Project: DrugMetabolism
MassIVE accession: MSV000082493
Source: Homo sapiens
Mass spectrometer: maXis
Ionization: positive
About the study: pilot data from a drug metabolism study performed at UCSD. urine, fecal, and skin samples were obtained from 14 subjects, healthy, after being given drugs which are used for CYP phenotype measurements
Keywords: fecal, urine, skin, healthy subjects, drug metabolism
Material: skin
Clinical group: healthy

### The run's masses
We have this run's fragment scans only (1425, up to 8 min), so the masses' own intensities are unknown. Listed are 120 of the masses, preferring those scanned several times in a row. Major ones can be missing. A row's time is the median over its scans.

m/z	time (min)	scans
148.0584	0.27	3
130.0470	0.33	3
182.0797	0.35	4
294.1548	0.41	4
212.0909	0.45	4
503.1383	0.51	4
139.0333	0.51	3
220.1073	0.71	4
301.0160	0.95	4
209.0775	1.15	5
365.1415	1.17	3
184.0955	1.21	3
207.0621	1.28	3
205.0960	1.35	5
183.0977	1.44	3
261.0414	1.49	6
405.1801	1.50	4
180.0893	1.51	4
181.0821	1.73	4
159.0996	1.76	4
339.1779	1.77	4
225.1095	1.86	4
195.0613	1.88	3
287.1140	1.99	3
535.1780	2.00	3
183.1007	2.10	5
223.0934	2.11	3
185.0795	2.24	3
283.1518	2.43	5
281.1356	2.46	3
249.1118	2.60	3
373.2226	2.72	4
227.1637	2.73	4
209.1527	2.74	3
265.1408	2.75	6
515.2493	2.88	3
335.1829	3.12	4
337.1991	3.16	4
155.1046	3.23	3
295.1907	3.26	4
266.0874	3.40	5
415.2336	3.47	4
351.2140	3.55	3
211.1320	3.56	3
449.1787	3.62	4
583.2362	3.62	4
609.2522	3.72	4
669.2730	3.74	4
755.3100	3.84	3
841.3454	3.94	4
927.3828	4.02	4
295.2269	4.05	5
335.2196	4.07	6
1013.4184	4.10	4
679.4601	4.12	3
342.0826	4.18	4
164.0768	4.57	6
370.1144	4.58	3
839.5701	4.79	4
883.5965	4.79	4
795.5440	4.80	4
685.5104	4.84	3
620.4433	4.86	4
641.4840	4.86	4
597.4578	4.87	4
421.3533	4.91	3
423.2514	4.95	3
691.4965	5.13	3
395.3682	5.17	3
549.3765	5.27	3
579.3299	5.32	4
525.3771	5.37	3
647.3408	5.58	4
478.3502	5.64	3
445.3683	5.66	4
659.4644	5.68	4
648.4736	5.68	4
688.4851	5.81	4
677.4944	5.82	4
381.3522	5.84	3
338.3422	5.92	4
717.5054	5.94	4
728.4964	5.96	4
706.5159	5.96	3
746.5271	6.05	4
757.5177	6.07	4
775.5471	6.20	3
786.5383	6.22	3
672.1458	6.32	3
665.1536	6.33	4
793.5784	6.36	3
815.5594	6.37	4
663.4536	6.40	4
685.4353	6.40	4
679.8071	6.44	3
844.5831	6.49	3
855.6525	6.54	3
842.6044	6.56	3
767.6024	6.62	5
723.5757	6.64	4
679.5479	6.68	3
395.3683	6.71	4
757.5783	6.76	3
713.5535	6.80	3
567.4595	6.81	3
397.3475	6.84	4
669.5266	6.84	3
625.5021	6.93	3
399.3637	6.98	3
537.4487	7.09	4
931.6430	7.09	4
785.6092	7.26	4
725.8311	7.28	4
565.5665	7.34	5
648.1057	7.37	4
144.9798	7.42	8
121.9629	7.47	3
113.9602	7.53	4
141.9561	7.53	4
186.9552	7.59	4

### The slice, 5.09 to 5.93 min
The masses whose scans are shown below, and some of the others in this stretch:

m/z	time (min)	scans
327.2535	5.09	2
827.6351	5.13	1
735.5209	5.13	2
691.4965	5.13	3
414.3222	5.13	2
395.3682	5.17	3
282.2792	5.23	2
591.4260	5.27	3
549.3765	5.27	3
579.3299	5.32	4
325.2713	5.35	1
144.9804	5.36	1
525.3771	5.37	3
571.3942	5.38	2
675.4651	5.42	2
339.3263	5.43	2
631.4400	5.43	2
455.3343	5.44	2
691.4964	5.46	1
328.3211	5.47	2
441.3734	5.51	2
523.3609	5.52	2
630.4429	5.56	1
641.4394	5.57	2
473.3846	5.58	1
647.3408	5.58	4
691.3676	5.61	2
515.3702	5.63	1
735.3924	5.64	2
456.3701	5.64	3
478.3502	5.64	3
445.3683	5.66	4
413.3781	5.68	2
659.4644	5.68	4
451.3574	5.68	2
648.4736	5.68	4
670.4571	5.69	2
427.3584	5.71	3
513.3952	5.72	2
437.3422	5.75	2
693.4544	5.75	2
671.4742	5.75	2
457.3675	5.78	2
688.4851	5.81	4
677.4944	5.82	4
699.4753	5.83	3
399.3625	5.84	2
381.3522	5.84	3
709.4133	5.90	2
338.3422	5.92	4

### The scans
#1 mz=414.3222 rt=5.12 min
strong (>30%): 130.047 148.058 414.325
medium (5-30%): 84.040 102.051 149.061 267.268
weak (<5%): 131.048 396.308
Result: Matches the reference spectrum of Glu-C18:0. Formula C23H43NO5, ion [M+H]+, structure CCCCCCCCCCCCCCCCCC(=O)NC(CCC(=O)O)C(=O)O. Chain isomers are possible.
Peak formulas, by exact mass: m/z 267.268 C18H35O+ (loss of C5H9NO4); m/z 148.058 C5H10NO4+

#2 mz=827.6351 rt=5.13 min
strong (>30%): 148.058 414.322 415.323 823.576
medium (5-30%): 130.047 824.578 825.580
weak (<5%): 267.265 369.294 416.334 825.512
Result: Appears at about the same time as scan 1, and together they fit one molecule, C23H43NO5, as [M+H]+ there and [2M+H]+ here. That would make the ion C46H87N2O10+.

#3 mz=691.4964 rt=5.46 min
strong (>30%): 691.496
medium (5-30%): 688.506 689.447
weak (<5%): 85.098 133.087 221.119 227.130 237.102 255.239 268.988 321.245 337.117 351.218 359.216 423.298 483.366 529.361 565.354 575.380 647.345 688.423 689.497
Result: Best ion formula, uncertain: C35H72NaO11+. This ion alone may not settle the call.

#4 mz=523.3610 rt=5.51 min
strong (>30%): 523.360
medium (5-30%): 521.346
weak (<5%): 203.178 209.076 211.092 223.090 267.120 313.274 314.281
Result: Best ion formula, uncertain: C28H52NaO7+.

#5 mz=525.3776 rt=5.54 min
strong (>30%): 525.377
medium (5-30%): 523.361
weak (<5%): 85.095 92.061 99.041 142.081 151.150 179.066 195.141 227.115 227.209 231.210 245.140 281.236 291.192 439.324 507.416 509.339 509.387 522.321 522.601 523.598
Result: Best ion formula, uncertain: C28H54NaO7+. A better scan would help confirm this.

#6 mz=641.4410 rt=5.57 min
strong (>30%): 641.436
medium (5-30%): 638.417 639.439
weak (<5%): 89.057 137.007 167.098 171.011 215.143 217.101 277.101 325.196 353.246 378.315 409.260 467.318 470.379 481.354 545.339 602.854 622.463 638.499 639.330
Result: Not annotated.

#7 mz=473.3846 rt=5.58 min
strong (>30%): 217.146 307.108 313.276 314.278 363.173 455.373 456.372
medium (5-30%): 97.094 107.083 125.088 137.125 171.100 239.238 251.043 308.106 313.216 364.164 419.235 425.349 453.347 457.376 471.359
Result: Ion formula C27H53O6+; adduct and structure open. A better scan would help confirm this. Much of the strong signal is not assigned to this ion.

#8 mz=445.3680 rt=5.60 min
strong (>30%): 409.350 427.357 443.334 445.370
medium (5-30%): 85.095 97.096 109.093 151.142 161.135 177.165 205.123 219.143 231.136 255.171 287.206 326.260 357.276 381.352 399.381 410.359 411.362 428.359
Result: Best ion formula, uncertain: C29H49O3+.

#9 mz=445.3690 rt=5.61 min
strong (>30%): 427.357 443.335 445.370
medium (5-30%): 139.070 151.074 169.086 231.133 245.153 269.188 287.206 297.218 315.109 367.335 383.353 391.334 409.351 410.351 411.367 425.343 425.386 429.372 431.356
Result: Best ion formula, uncertain: C29H49O3+. A better scan would help confirm this.

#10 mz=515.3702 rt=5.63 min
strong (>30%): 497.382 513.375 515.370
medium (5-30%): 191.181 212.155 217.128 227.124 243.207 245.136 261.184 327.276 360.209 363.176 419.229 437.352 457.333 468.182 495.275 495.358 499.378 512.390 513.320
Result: Best ion formula, uncertain: C32H51O5+. A better scan would help confirm this. Much of the strong signal is not assigned to this ion.

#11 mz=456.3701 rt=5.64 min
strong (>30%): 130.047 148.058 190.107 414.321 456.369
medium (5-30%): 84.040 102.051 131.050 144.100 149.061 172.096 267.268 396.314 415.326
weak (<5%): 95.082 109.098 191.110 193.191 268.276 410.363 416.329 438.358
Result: Likely formula C26H49NO5 ([M+H]+, ion C26H50NO5+).

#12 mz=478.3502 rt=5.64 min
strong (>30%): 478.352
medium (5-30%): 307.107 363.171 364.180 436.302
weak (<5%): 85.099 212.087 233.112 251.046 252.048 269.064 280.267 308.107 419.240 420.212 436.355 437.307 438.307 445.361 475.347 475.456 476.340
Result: Elutes with scan 11, and together they fit one molecule, C26H49NO5, as [M+H]+ there and [M+Na]+ here. That would make the ion C26H49NNaO5+.

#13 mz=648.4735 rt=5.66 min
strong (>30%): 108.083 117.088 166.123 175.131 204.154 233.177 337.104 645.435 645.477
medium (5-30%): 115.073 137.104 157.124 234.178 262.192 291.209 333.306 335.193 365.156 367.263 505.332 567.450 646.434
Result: Not annotated.

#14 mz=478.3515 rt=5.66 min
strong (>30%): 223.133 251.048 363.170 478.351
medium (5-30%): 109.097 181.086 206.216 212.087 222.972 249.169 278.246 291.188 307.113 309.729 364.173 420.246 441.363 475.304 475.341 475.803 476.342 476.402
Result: Comes out with scan 11, and the two masses fit one molecule, C26H49NO5, as [M+H]+ there and [M+Na]+ here. So this ion is probably C26H49NNaO5+.

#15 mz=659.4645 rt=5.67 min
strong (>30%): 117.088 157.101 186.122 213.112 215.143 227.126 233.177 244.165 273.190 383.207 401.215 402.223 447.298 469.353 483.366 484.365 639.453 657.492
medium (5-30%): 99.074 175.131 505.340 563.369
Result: Precursor loses HF to 639.453. Low-mass fragments fit 157.101 C12H13+.

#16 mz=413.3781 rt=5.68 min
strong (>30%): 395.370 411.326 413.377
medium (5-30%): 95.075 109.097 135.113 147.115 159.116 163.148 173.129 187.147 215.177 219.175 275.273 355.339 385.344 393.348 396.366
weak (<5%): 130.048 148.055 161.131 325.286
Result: Best ion formula, uncertain: C29H49O+.

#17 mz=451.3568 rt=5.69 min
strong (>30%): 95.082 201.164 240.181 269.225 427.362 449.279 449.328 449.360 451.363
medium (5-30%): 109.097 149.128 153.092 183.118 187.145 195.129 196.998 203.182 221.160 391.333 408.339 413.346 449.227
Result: Precursor loses C2H4O2 to 391.333.

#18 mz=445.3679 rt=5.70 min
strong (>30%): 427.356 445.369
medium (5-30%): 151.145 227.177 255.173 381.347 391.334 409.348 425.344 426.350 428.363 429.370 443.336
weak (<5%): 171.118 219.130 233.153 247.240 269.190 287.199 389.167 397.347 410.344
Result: Ion formula C29H49O3+; adduct and structure open. (p = 0.90).
Peak formulas, by exact mass: m/z 445.369 precursor; m/z 427.356 C29H47O2+ (loss of H2O); m/z 409.348 C29H45O+ (loss of 2 H2O); m/z 397.347 C28H45O+ (loss of CH4O2); m/z 391.334 C29H43+ (loss of 3 H2O); m/z 381.347 C28H45+ (loss of CH2O2 + H2O); m/z 287.199 C19H27O2+ (loss of C10H22O); m/z 247.240 C18H31+ (loss of C11H18O3); m/z 233.153 C15H21O2+; m/z 227.177 C17H23+; m/z 171.118 C13H15+

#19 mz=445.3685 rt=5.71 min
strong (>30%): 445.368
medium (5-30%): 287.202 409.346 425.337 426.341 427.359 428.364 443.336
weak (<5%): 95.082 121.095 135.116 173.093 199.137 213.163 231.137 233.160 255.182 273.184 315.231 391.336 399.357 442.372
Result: Best ion formula, uncertain: C29H49O3+.

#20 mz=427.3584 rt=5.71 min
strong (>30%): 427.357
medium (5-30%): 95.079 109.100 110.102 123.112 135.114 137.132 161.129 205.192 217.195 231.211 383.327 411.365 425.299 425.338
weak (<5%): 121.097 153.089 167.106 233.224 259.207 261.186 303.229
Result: Best ion formula, uncertain: C29H47O2+.

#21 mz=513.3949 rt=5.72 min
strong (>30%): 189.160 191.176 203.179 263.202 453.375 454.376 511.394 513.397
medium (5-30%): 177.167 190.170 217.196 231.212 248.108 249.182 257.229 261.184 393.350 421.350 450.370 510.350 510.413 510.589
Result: Ion formula C33H53O4+; adduct and structure open. (p = 0.96). Likely class: Prenol lipids.
Peak formulas, by exact mass: m/z 453.375 C31H49O2+ (loss of C2H4O2); m/z 393.350 C29H45+ (loss of C4H8O4); m/z 263.202 C17H27O2+; m/z 261.184 C17H25O2+; m/z 249.182 C16H25O2+; m/z 231.212 C17H27+; m/z 217.196 C16H25+; m/z 203.179 C15H23+

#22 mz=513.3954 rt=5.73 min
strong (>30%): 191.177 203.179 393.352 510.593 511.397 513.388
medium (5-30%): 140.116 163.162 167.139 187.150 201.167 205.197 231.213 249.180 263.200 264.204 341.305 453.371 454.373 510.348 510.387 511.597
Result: Best ion formula, uncertain: C33H53O4+. Much of the strong signal is not assigned to this ion.

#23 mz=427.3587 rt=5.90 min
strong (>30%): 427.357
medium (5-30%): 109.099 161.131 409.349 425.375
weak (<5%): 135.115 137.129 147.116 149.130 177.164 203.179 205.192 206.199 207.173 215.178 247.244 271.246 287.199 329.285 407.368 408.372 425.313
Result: Best ion formula, uncertain: C29H47O2+.

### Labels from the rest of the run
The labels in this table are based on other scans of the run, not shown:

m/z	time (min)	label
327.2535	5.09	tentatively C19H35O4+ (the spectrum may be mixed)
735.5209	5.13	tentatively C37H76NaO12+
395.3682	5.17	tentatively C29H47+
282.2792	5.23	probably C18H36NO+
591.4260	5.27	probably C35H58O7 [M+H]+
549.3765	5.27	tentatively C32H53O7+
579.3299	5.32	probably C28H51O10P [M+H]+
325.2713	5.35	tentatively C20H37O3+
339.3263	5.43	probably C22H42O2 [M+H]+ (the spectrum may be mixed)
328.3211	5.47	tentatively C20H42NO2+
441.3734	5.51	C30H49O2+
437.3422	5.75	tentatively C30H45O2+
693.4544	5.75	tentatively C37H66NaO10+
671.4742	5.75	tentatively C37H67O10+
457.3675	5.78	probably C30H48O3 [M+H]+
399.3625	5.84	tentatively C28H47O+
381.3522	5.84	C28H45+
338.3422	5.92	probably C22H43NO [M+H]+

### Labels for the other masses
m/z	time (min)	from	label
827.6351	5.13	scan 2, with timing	probably [2M+H]+ of the molecule that gives 414.3222 (putatively Glu-C18:0 or an isomer)
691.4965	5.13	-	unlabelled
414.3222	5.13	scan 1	putatively Glu-C18:0 or an isomer, C23H43NO5 [M+H]+
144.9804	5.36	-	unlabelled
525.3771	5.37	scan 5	tentatively C28H54NaO7+, in a PEG-type series, so probably a contaminant
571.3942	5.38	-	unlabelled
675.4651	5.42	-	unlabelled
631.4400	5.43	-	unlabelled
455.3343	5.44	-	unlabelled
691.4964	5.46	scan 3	tentatively C35H72NaO11+
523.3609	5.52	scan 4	tentatively C28H52NaO7+
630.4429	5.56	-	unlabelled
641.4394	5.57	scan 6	unlabelled
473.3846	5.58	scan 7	probably C27H53O6+ (the spectrum may be mixed)
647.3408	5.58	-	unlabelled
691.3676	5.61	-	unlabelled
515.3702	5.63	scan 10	tentatively C32H51O5+ (the spectrum may be mixed)
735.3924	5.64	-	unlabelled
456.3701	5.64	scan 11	probably C26H49NO5 [M+H]+
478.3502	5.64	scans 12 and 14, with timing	probably [M+Na]+ of the molecule that gives 456.3701 (C26H49NO5)
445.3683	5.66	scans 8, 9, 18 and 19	tentatively C29H49O3+
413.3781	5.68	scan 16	tentatively C29H49O+
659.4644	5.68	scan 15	unlabelled
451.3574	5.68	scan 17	unlabelled
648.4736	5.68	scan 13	unlabelled
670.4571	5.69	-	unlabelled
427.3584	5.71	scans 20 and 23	tentatively C29H47O2+
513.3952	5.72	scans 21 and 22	C33H53O4+
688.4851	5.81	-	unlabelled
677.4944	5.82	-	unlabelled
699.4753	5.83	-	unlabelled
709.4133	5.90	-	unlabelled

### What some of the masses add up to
- At 5.13 min, 2 masses probably come from one molecule, putatively Glu-C18:0 or an isomer (C23H43NO5): 414.3222 [M+H]+ and 827.6351 [2M+H]+.
- At 5.64 min, 2 masses probably come from one molecule, C26H49NO5: 456.3701 [M+H]+ and 478.3502 [M+Na]+.